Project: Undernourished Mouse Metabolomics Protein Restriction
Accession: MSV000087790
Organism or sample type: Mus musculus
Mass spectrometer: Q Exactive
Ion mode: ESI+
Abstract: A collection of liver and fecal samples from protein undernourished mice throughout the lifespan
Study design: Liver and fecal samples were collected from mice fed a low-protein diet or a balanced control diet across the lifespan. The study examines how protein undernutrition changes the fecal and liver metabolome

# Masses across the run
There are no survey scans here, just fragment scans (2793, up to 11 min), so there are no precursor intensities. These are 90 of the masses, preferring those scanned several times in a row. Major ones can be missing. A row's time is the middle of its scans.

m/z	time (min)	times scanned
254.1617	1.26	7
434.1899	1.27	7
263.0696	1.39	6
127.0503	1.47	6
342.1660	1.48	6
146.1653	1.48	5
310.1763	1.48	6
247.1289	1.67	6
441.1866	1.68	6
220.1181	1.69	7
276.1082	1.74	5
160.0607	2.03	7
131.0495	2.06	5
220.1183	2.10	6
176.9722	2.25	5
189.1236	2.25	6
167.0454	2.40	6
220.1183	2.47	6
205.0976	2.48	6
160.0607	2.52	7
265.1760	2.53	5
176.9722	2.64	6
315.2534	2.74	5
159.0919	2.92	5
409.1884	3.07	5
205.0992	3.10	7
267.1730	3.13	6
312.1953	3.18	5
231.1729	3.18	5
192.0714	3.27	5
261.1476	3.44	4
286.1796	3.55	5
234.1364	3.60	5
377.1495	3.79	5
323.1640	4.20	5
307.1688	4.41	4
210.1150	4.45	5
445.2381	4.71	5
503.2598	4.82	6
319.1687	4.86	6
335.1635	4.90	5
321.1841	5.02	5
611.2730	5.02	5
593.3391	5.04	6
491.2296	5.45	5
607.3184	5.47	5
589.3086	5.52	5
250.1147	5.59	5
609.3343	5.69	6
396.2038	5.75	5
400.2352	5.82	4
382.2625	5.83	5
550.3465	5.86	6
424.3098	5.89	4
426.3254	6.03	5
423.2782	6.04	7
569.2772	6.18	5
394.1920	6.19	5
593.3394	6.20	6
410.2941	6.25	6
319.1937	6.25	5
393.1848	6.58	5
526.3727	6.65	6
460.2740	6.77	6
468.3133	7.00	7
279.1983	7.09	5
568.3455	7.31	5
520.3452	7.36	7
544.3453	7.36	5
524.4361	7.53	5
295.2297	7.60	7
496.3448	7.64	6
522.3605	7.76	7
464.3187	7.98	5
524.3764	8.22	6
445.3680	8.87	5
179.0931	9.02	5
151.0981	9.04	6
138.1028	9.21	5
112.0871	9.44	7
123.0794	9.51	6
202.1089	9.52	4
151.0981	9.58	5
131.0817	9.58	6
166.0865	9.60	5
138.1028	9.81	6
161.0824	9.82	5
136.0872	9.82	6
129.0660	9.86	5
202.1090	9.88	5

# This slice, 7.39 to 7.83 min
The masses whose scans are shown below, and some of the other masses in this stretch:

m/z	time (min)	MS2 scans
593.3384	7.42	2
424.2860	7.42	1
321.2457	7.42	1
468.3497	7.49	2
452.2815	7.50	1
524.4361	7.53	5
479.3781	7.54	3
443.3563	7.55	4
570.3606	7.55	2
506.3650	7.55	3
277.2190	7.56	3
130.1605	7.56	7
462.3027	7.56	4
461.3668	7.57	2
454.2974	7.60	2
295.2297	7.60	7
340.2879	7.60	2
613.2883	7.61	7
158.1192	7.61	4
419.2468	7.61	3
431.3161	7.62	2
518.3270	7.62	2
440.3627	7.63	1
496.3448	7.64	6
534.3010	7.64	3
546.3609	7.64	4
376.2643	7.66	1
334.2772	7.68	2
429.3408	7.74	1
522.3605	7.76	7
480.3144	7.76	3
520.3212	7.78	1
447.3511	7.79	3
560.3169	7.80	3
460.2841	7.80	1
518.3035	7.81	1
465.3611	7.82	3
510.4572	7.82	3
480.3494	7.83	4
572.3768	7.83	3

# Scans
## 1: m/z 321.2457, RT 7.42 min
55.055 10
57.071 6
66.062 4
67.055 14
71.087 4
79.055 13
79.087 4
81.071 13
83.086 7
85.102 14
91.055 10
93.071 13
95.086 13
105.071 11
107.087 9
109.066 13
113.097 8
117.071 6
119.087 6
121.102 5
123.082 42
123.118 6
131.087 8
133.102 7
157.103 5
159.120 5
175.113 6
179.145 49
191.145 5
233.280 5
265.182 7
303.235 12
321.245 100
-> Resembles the [M+H-H2O]+ spectrum of FA 18:3;O (m/z 277.2162); the precursor differs by +C2H4O. That gives C20H33O3+. The scaffold is a hypothesis.
Assigned peaks: 55.055 C4H7+; 57.071 C4H9+; 67.055 C5H7+; 79.055 C6H7+; 81.071 C6H9+; 83.086 C6H11+; 91.055 C7H7+; 93.071 C7H9+; 95.086 C7H11+; 105.071 C8H9+; 107.087 C8H11+; 109.066 C7H9O+; 113.097 C7H13O+; 117.071 C9H9+; 119.087 C9H11+; 121.102 C9H13+; 123.082 C8H11O+; 123.118 C9H15+; 131.087 C10H11+; 133.102 C10H13+; 157.103 C12H13+; 175.113 C12H15O+; 179.145 C12H19O+; 191.145 C13H19O+; 265.182 C16H25O3+ (C4H8 lost); 303.235 C20H31O2+ (H2O lost); 321.245 C20H33O3+ precursor

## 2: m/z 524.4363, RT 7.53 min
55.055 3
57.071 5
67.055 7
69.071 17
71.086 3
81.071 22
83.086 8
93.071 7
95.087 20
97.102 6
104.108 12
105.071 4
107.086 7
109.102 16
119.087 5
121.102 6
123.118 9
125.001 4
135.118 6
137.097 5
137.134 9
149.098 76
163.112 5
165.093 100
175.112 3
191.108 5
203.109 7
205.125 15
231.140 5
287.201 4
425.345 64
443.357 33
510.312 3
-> C31H58NO5+; most likely C31H54O5 as [M+NH4]+. No structure assigned.
Assigned peaks: 57.071 C4H9+; 67.055 C5H7+; 69.071 C5H9+; 81.071 C6H9+; 83.086 C6H11+; 93.071 C7H9+; 95.087 C7H11+; 97.102 C7H13+; 105.071 C8H9+; 107.086 C8H11+; 109.102 C8H13+; 119.087 C9H11+; 121.102 C9H13+; 123.118 C9H15+; 135.118 C10H15+; 137.097 C9H13O+; 137.134 C10H17+; 149.098 C10H13O+; 163.112 C11H15O+; 165.093 C10H13O2+; 191.108 C12H15O2+; 203.109 C13H15O2+; 205.125 C13H17O2+; 231.140 C15H19O2+; 287.201 C19H27O2+; 425.345 C29H45O2+; 443.357 C29H47O3+

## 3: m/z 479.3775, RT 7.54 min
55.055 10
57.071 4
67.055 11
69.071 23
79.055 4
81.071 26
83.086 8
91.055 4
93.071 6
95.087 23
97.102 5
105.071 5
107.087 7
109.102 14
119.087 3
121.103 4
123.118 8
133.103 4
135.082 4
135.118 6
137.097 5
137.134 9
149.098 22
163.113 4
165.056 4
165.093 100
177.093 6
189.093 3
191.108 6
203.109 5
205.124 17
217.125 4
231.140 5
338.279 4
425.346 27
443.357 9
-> [M+H]+ of C29H50O5; a weak lead is Cc1c(C)c2c(c(C)c1O)CCC(C)(CCCC(C)CCCC(C)(O)CCC(O)C(C)(C)O)O2 or something close to it. Likely class: Prenol lipids.
Chance of each structure for C29H50O5 [M+H]+: Cc1c(C)c2c(c(C)c1O)CCC(C)(CCCC(C)CCCC(C)(O)CCC(O)C(C)(C)O)O2: 0.12; CCC(O)C(O)CCC(C)(O)CCCC(C)CCCC1(C)CCc2c(C)c(O)c(C)c(C)c2O1: 0.06; Cc1c(C)c2c(c(C)c1O)CCC(C)(CCCC(CO)CCCC(CO)CCCC(C)CO)O2: 0.04; something else: 0.78
Assigned peaks: 55.055 C4H7+; 57.071 C4H9+; 67.055 C5H7+; 69.071 C5H9+; 79.055 C6H7+; 81.071 C6H9+; 83.086 C6H11+; 93.071 C7H9+; 95.087 C7H11+; 97.102 C7H13+; 105.071 C8H9+; 107.087 C8H11+; 109.102 C8H13+; 123.118 C9H15+; 135.118 C10H15+; 137.097 C9H13O+; 137.134 C10H17+; 149.098 C10H13O+; 165.093 C10H13O2+; 177.093 C11H13O2+; 191.108 C12H15O2+; 203.109 C13H15O2+; 205.124 C13H17O2+; 231.140 C15H19O2+; 425.346 C29H45O2+ (3 H2O lost); 443.357 C29H47O3+ (2 H2O lost)

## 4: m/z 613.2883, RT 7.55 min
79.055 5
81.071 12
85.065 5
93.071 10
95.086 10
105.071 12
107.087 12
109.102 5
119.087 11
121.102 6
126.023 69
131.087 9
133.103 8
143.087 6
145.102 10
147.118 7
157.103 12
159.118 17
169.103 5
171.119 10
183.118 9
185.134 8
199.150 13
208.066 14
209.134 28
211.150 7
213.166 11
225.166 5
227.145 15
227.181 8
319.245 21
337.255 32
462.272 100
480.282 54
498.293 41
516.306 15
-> [M+NH4]+ of C26H45NO10S2; a weak lead is 3-Sulfocholyltaurine, CC(CCC(=O)NCCS(=O)(=O)O)C1CCC2C3C(O)CC4CC(OS(=O)(=O)O)CCC4(C)C3CC(O)C12C or something close to it. Likely class: Steroids and steroid derivatives.
Chance of each structure for C26H45NO10S2 [M+NH4]+: 3-Sulfocholyltaurine, CC(CCC(=O)NCCS(=O)(=O)O)C1CCC2C3C(O)CC4CC(OS(=O)(=O)O)CCC4(C)C3CC(O)C12C: 0.26; CC(CCC(=O)NCCS(=O)(=O)O)C1CCC2C3C(OS(=O)(=O)O)CC4CC(O)CCC4(C)C3CC(O)C12C: 0.16; something else: 0.58
Assigned peaks: 79.055 C6H7+; 81.071 C6H9+; 85.065 C5H9O+; 93.071 C7H9+; 95.086 C7H11+; 105.071 C8H9+; 107.087 C8H11+; 109.102 C8H13+; 119.087 C9H11+; 121.102 C9H13+; 126.023 C2H8NO3S+; 131.087 C10H11+; 133.103 C10H13+; 143.087 C11H11+; 145.102 C11H13+; 147.118 C11H15+; 157.103 C12H13+; 159.118 C12H15+; 169.103 C13H13+; 171.119 C13H15+; 183.118 C14H15+; 185.134 C14H17+; 199.150 C15H19+; 208.066 C7H14NO4S+; 211.150 C16H19+; 213.166 C16H21+; 225.166 C17H21+; 227.145 C16H19O+; 227.181 C17H23+; 498.293 C23H48NO6S2+; 516.306 C26H46NO7S+ (H3NO3S lost)

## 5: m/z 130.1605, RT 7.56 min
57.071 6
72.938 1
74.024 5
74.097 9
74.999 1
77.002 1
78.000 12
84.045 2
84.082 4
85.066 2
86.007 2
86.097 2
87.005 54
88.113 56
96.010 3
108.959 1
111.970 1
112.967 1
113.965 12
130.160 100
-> Ion formula C8H20N+; adduct and structure open.

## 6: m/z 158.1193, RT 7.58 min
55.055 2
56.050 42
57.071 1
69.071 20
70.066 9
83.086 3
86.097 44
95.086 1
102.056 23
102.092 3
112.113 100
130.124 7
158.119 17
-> C8H16NO2+; most likely C8H15NO2 as [M+H]+. No structure assigned. Likely class: Carboxylic acids and derivatives.
Chance of each structure for C8H15NO2 [M+H]+: 2-(ethenylamino)-4-methylpentanoic acid, C=CNC(CC(C)C)C(=O)O: 0.13; 2-methyl-4-(2-methylpropyl)-1,3-oxazolidin-5-one, CC(C)CC1NC(C)OC1=O: 0.04; something else: 0.83
Assigned peaks: 56.050 C3H6N+; 69.071 C5H9+ (C3H7NO2 lost); 70.066 C4H8N+ (C4H8O2 lost); 86.097 C5H12N+ (C3H4O2 lost); 102.056 C4H8NO2+ (C4H8 lost); 112.113 C7H14N+ (CH2O2 lost); 130.124 C7H16NO+ (CO lost); 158.119 C8H16NO2+ precursor

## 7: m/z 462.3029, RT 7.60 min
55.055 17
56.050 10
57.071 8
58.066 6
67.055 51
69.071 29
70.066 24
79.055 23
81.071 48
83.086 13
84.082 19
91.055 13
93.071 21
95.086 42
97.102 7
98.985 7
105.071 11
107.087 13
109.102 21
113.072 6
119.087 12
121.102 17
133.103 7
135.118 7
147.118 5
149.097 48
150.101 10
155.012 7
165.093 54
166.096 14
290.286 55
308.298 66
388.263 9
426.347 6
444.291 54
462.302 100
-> Probably LPE O-18:3, C23H44NO6P, as [M+H]+.
Assigned peaks: 55.055 C4H7+; 56.050 C3H6N+; 57.071 C4H9+; 58.066 C3H8N+; 67.055 C5H7+; 69.071 C5H9+; 70.066 C4H8N+; 79.055 C6H7+; 81.071 C6H9+; 83.086 C6H11+; 84.082 C5H10N+; 91.055 C7H7+; 93.071 C7H9+; 95.086 C7H11+; 97.102 C7H13+; 98.985 H4O4P+; 105.071 C8H9+; 107.087 C8H11+; 109.102 C8H13+; 119.087 C9H11+; 121.102 C9H13+; 133.103 C10H13+; 135.118 C10H15+; 147.118 C11H15+; 149.097 C10H13O+; 155.012 C3H8O5P+; 165.093 C10H13O2+; 290.286 C20H36N+; 308.298 C20H38NO+; 388.263 C20H39NO4P+ (C3H6O2 lost); 444.291 C23H43NO5P+ (H2O lost); 462.302 C23H45NO6P+ precursor

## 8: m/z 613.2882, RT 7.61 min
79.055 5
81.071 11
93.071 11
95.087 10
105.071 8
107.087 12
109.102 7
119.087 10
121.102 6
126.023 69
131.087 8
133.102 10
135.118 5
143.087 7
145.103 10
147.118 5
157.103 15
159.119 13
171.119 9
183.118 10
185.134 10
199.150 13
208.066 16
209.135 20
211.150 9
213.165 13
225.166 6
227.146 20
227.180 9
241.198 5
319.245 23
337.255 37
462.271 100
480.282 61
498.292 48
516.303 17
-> [M+NH4]+ of C26H45NO10S2; a weak lead is 3-Sulfocholyltaurine, CC(CCC(=O)NCCS(=O)(=O)O)C1CCC2C3C(O)CC4CC(OS(=O)(=O)O)CCC4(C)C3CC(O)C12C or something close to it. Likely class: Steroids and steroid derivatives.
Chance of each structure for C26H45NO10S2 [M+NH4]+: 3-Sulfocholyltaurine, CC(CCC(=O)NCCS(=O)(=O)O)C1CCC2C3C(O)CC4CC(OS(=O)(=O)O)CCC4(C)C3CC(O)C12C: 0.26; CC(CCC(=O)NCCS(=O)(=O)O)C1CCC2C3C(OS(=O)(=O)O)CC4CC(O)CCC4(C)C3CC(O)C12C: 0.16; something else: 0.58
Assigned peaks: 79.055 C6H7+; 81.071 C6H9+; 93.071 C7H9+; 95.087 C7H11+; 105.071 C8H9+; 107.087 C8H11+; 109.102 C8H13+; 119.087 C9H11+; 121.102 C9H13+; 126.023 C2H8NO3S+; 131.087 C10H11+; 133.102 C10H13+; 135.118 C10H15+; 143.087 C11H11+; 145.103 C11H13+; 147.118 C11H15+; 157.103 C12H13+; 159.119 C12H15+; 171.119 C13H15+; 183.118 C14H15+; 185.134 C14H17+; 199.150 C15H19+; 208.066 C7H14NO4S+; 211.150 C16H19+; 213.165 C16H21+; 225.166 C17H21+; 227.146 C16H19O+; 227.180 C17H23+; 241.198 C18H25+; 498.292 C23H48NO6S2+; 516.303 C26H46NO7S+ (H3NO3S lost)

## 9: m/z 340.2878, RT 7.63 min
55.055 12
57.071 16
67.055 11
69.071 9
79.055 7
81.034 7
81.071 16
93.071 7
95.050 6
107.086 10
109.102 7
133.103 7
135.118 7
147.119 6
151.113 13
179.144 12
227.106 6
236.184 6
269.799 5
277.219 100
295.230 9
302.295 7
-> C20H38NO3+; most likely C20H34O3 as [M+NH4]+. No structure assigned.
Assigned peaks: 55.055 C4H7+; 57.071 C4H9+; 67.055 C5H7+; 69.071 C5H9+; 79.055 C6H7+; 81.034 C5H5O+; 81.071 C6H9+; 93.071 C7H9+; 95.050 C6H7O+; 107.086 C8H11+; 109.102 C8H13+; 133.103 C10H13+; 135.118 C10H15+; 147.119 C11H15+; 151.113 C10H15O+; 179.144 C12H19O+; 277.219 C18H29O2+; 295.230 C18H31O3+ (C2H7N lost)

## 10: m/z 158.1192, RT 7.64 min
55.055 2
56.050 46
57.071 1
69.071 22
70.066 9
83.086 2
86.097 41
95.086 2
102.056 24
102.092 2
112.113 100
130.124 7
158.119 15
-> C8H16NO2+; most likely C8H15NO2 as [M+H]+. No structure assigned. Likely class: Carboxylic acids and derivatives.
Chance of each structure for C8H15NO2 [M+H]+: 2-(ethenylamino)-4-methylpentanoic acid, C=CNC(CC(C)C)C(=O)O: 0.13; 2-methyl-4-(2-methylpropyl)-1,3-oxazolidin-5-one, CC(C)CC1NC(C)OC1=O: 0.04; something else: 0.83
Assigned peaks: 56.050 C3H6N+; 69.071 C5H9+ (C3H7NO2 lost); 70.066 C4H8N+ (C4H8O2 lost); 86.097 C5H12N+ (C3H4O2 lost); 102.056 C4H8NO2+ (C4H8 lost); 112.113 C7H14N+ (CH2O2 lost); 130.124 C7H16NO+ (CO lost); 158.119 C8H16NO2+ precursor

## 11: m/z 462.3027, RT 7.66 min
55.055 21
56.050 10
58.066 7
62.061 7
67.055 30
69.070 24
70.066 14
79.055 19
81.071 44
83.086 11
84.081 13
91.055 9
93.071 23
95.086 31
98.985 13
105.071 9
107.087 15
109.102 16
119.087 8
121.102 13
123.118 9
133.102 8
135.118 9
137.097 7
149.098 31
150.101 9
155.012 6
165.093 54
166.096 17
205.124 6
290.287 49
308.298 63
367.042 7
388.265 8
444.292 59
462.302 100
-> Probably LPE O-18:3, C23H44NO6P, as [M+H]+.
Assigned peaks: 55.055 C4H7+; 56.050 C3H6N+; 58.066 C3H8N+; 62.061 C2H8NO+; 67.055 C5H7+; 69.070 C5H9+; 70.066 C4H8N+; 79.055 C6H7+; 81.071 C6H9+; 83.086 C6H11+; 84.081 C5H10N+; 91.055 C7H7+; 93.071 C7H9+; 95.086 C7H11+; 98.985 H4O4P+; 105.071 C8H9+; 107.087 C8H11+; 109.102 C8H13+; 119.087 C9H11+; 121.102 C9H13+; 123.118 C9H15+; 133.102 C10H13+; 135.118 C10H15+; 137.097 C9H13O+; 149.098 C10H13O+; 155.012 C3H8O5P+; 165.093 C10H13O2+; 205.124 C13H17O2+; 290.287 C20H36N+; 308.298 C20H38NO+; 388.265 C20H39NO4P+ (C3H6O2 lost); 444.292 C23H43NO5P+ (H2O lost); 462.302 C23H45NO6P+ precursor

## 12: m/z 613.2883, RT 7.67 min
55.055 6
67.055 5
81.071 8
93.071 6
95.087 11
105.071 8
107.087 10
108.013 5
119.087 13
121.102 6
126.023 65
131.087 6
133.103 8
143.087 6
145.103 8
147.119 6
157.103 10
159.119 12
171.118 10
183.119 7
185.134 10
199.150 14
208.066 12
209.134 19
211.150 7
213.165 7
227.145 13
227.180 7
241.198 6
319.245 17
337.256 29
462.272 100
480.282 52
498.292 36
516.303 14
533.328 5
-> [M+NH4]+ of C26H45NO10S2; a weak lead is 3-Sulfocholyltaurine, CC(CCC(=O)NCCS(=O)(=O)O)C1CCC2C3C(O)CC4CC(OS(=O)(=O)O)CCC4(C)C3CC(O)C12C or something close to it. Likely class: Steroids and steroid derivatives.
Chance of each structure for C26H45NO10S2 [M+NH4]+: 3-Sulfocholyltaurine, CC(CCC(=O)NCCS(=O)(=O)O)C1CCC2C3C(O)CC4CC(OS(=O)(=O)O)CCC4(C)C3CC(O)C12C: 0.26; CC(CCC(=O)NCCS(=O)(=O)O)C1CCC2C3C(OS(=O)(=O)O)CC4CC(O)CCC4(C)C3CC(O)C12C: 0.16; something else: 0.58
Assigned peaks: 55.055 C4H7+; 67.055 C5H7+; 81.071 C6H9+; 93.071 C7H9+; 95.087 C7H11+; 105.071 C8H9+; 107.087 C8H11+; 108.013 C2H6NO2S+; 119.087 C9H11+; 121.102 C9H13+; 126.023 C2H8NO3S+; 131.087 C10H11+; 133.103 C10H13+; 143.087 C11H11+; 145.103 C11H13+; 147.119 C11H15+; 157.103 C12H13+; 159.119 C12H15+; 171.118 C13H15+; 183.119 C14H15+; 185.134 C14H17+; 199.150 C15H19+; 208.066 C7H14NO4S+; 211.150 C16H19+; 213.165 C16H21+; 227.145 C16H19O+; 227.180 C17H23+; 241.198 C18H25+; 498.292 C23H48NO6S2+; 516.303 C26H46NO7S+ (H3NO3S lost); 533.328 C26H49N2O7S+ (SO3 lost)

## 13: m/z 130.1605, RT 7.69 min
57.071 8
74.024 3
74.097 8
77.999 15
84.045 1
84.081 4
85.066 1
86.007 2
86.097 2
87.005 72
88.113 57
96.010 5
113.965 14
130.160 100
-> Ion formula C8H20N+; adduct and structure open.

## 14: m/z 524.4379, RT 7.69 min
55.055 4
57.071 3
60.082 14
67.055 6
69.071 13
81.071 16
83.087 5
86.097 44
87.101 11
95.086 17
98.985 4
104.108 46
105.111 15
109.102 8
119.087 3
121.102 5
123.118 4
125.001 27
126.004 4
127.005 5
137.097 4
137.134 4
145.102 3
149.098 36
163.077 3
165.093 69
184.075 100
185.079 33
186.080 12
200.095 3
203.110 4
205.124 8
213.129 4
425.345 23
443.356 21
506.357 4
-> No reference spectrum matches. Formula: undetermined. Low-mass fragments fit 109.102 C8H13+, 104.108 C5H14NO+, 95.086 C7H11+, 86.097 C5H12N+, 83.087 C6H11+, 81.071 C6H9+, 69.071 C5H9+, 67.055 C5H7+, 60.082 C3H10N+. Commonly read as 104.108 (choline), though other structures fit.

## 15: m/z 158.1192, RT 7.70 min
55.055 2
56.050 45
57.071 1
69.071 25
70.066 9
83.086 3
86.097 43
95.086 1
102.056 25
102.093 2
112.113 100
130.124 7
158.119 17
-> C8H16NO2+; most likely C8H15NO2 as [M+H]+. No structure assigned. Likely class: Carboxylic acids and derivatives.
Chance of each structure for C8H15NO2 [M+H]+: 2-(ethenylamino)-4-methylpentanoic acid, C=CNC(CC(C)C)C(=O)O: 0.13; 2-methyl-4-(2-methylpropyl)-1,3-oxazolidin-5-one, CC(C)CC1NC(C)OC1=O: 0.04; something else: 0.83
Assigned peaks: 56.050 C3H6N+; 69.071 C5H9+ (C3H7NO2 lost); 70.066 C4H8N+ (C4H8O2 lost); 86.097 C5H12N+ (C3H4O2 lost); 102.056 C4H8NO2+ (C4H8 lost); 112.113 C7H14N+ (CH2O2 lost); 130.124 C7H16NO+ (CO lost); 158.119 C8H16NO2+ precursor

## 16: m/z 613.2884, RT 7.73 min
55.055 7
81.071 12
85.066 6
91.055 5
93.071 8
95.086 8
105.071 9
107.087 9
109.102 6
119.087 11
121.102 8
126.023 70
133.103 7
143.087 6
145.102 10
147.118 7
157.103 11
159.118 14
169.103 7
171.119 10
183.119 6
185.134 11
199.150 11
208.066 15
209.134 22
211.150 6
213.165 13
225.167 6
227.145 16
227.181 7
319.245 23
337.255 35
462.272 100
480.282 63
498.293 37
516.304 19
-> [M+NH4]+ of C26H45NO10S2; a weak lead is 3-Sulfocholyltaurine, CC(CCC(=O)NCCS(=O)(=O)O)C1CCC2C3C(O)CC4CC(OS(=O)(=O)O)CCC4(C)C3CC(O)C12C or something close to it. Likely class: Steroids and steroid derivatives.
Chance of each structure for C26H45NO10S2 [M+NH4]+: 3-Sulfocholyltaurine, CC(CCC(=O)NCCS(=O)(=O)O)C1CCC2C3C(O)CC4CC(OS(=O)(=O)O)CCC4(C)C3CC(O)C12C: 0.26; CC(CCC(=O)NCCS(=O)(=O)O)C1CCC2C3C(OS(=O)(=O)O)CC4CC(O)CCC4(C)C3CC(O)C12C: 0.16; something else: 0.58
Assigned peaks: 55.055 C4H7+; 81.071 C6H9+; 85.066 C5H9O+; 91.055 C7H7+; 93.071 C7H9+; 95.086 C7H11+; 105.071 C8H9+; 107.087 C8H11+; 109.102 C8H13+; 119.087 C9H11+; 121.102 C9H13+; 126.023 C2H8NO3S+; 133.103 C10H13+; 143.087 C11H11+; 145.102 C11H13+; 147.118 C11H15+; 157.103 C12H13+; 159.118 C12H15+; 169.103 C13H13+; 171.119 C13H15+; 183.119 C14H15+; 185.134 C14H17+; 199.150 C15H19+; 208.066 C7H14NO4S+; 211.150 C16H19+; 213.165 C16H21+; 225.167 C17H21+; 227.145 C16H19O+; 227.181 C17H23+; 498.293 C23H48NO6S2+; 516.304 C26H46NO7S+ (H3NO3S lost)

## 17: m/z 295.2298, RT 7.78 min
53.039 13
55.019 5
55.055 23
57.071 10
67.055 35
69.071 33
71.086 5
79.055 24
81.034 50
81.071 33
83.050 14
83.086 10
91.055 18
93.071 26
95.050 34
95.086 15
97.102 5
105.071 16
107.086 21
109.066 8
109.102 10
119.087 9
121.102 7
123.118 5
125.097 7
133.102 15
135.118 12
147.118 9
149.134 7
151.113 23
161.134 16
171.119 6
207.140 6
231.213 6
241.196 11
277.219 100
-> Ion formula C18H31O3+; adduct and structure open. Likely class: Fatty Acyls. A better scan would help confirm this.
Assigned peaks: 53.039 C4H5+; 55.019 C3H3O+; 55.055 C4H7+; 57.071 C4H9+; 67.055 C5H7+; 69.071 C5H9+; 71.086 C5H11+; 79.055 C6H7+; 81.034 C5H5O+; 81.071 C6H9+; 83.050 C5H7O+; 83.086 C6H11+; 91.055 C7H7+; 93.071 C7H9+; 95.050 C6H7O+; 95.086 C7H11+; 97.102 C7H13+; 105.071 C8H9+; 107.086 C8H11+; 109.066 C7H9O+; 109.102 C8H13+; 119.087 C9H11+; 121.102 C9H13+; 123.118 C9H15+; 125.097 C8H13O+; 133.102 C10H13+; 135.118 C10H15+; 147.118 C11H15+; 149.134 C11H17+; 151.113 C10H15O+; 161.134 C12H17+; 207.140 C13H19O2+ (C5H12O lost); 231.213 C17H27+ (CH2O2 + H2O lost); 241.196 C18H25+ (3 H2O lost); 277.219 C18H29O2+ (H2O lost)

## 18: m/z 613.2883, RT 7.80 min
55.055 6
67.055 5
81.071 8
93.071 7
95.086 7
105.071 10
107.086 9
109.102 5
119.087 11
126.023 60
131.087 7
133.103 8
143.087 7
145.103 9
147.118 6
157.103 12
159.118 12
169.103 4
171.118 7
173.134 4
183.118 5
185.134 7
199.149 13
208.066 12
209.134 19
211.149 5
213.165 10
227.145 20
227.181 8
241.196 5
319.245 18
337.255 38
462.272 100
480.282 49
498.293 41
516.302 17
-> [M+NH4]+ of C26H45NO10S2; a weak lead is 3-Sulfocholyltaurine, CC(CCC(=O)NCCS(=O)(=O)O)C1CCC2C3C(O)CC4CC(OS(=O)(=O)O)CCC4(C)C3CC(O)C12C or something close to it. Likely class: Steroids and steroid derivatives.
Chance of each structure for C26H45NO10S2 [M+NH4]+: 3-Sulfocholyltaurine, CC(CCC(=O)NCCS(=O)(=O)O)C1CCC2C3C(O)CC4CC(OS(=O)(=O)O)CCC4(C)C3CC(O)C12C: 0.26; CC(CCC(=O)NCCS(=O)(=O)O)C1CCC2C3C(OS(=O)(=O)O)CC4CC(O)CCC4(C)C3CC(O)C12C: 0.16; something else: 0.58
Assigned peaks: 55.055 C4H7+; 67.055 C5H7+; 81.071 C6H9+; 93.071 C7H9+; 95.086 C7H11+; 105.071 C8H9+; 107.086 C8H11+; 109.102 C8H13+; 119.087 C9H11+; 126.023 C2H8NO3S+; 131.087 C10H11+; 133.103 C10H13+; 143.087 C11H11+; 145.103 C11H13+; 147.118 C11H15+; 157.103 C12H13+; 159.118 C12H15+; 169.103 C13H13+; 171.118 C13H15+; 173.134 C13H17+; 183.118 C14H15+; 185.134 C14H17+; 199.149 C15H19+; 208.066 C7H14NO4S+; 211.149 C16H19+; 213.165 C16H21+; 227.145 C16H19O+; 227.181 C17H23+; 241.196 C18H25+; 498.293 C23H48NO6S2+; 516.302 C26H46NO7S+ (H3NO3S lost)

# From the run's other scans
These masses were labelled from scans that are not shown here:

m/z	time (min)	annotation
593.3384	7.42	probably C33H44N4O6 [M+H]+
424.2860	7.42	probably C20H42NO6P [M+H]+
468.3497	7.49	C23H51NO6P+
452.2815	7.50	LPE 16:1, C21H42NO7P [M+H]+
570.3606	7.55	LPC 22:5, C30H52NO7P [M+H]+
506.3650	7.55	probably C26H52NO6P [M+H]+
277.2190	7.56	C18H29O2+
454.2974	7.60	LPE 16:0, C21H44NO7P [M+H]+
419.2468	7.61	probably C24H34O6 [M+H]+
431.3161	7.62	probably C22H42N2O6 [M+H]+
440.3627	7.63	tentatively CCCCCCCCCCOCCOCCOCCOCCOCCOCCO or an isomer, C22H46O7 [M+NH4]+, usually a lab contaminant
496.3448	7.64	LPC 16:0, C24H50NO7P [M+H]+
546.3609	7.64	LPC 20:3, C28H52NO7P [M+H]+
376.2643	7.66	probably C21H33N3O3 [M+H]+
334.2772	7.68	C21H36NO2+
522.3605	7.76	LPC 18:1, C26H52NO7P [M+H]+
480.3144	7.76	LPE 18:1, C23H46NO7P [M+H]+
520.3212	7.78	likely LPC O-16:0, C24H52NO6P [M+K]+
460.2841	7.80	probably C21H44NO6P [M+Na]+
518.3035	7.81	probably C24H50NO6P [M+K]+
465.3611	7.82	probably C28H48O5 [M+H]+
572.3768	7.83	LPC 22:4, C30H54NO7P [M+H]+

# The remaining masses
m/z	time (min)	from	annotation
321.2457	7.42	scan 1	C20H33O3+
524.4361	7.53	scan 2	probably C31H54O5 [M+NH4]+
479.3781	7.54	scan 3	tentatively Cc1c(C)c2c(c(C)c1O)CCC(C)(CCCC(C)CCCC(C)(O)CCC(O)C(C)(C)O)O2 or an isomer, C29H50O5 [M+H]+
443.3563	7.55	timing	probably [M+H-2H2O]+ of the molecule that gives 479.3781 (C29H50O5)
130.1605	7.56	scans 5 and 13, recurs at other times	probably C8H20N+ (perhaps background, or a peak's tail)
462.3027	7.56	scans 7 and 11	likely LPE O-18:3, C23H44NO6P [M+H]+
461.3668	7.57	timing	probably [M+H-H2O]+ of the molecule that gives 479.3781 (C29H50O5)
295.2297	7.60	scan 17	probably C18H31O3+
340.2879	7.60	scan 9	probably C20H34O3 [M+NH4]+
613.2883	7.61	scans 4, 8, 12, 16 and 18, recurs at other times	tentatively 3-Sulfocholyltaurine or an isomer, C26H45NO10S2 [M+NH4]+ (perhaps background, or a peak's tail)
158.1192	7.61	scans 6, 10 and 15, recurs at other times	probably C8H15NO2 [M+H]+ (perhaps background, or a peak's tail)
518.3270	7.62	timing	probably [M+Na]+ of the molecule that gives 496.3448 (LPC 16:0)
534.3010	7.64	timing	probably [M+K]+ of the molecule that gives 496.3448 (LPC 16:0)
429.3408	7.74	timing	probably [M+H-2H2O]+ of the molecule that gives 465.3611 (C28H48O5)
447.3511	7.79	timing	probably [M+H-H2O]+ of the molecule that gives 465.3611 (C28H48O5)
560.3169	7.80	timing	probably [M+K]+ of the molecule that gives 522.3605 (LPC 18:1)
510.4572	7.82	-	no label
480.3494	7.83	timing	probably [M+H]+ of the molecule that gives 518.3035 (C24H50NO6P)

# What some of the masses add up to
- At 7.54 min, 3 masses probably come from one molecule, tentatively Cc1c(C)c2c(c(C)c1O)CCC(C)(CCCC(C)CCCC(C)(O)CCC(O)C(C)(C)O)O2 or an isomer (C29H50O5): 479.3781 [M+H]+, 461.3668 [M+H-H2O]+ and 443.3563 [M+H-2H2O]+.
- At 7.64 min, 3 masses probably come from one molecule, LPC 16:0 (C24H50NO7P): 496.3448 [M+H]+, 518.3270 [M+Na]+ and 534.3010 [M+K]+.
- At 7.76 min, 2 masses probably come from one molecule, LPC 18:1 (C26H52NO7P): 522.3605 [M+H]+ and 560.3169 [M+K]+.
- At 7.81 min, 2 masses probably come from one molecule, C24H50NO6P: 518.3035 [M+K]+ and 480.3494 [M+H]+.
- At 7.82 min, 3 masses probably come from one molecule, C28H48O5: 465.3611 [M+H]+, 447.3511 [M+H-H2O]+ and 429.3408 [M+H-2H2O]+.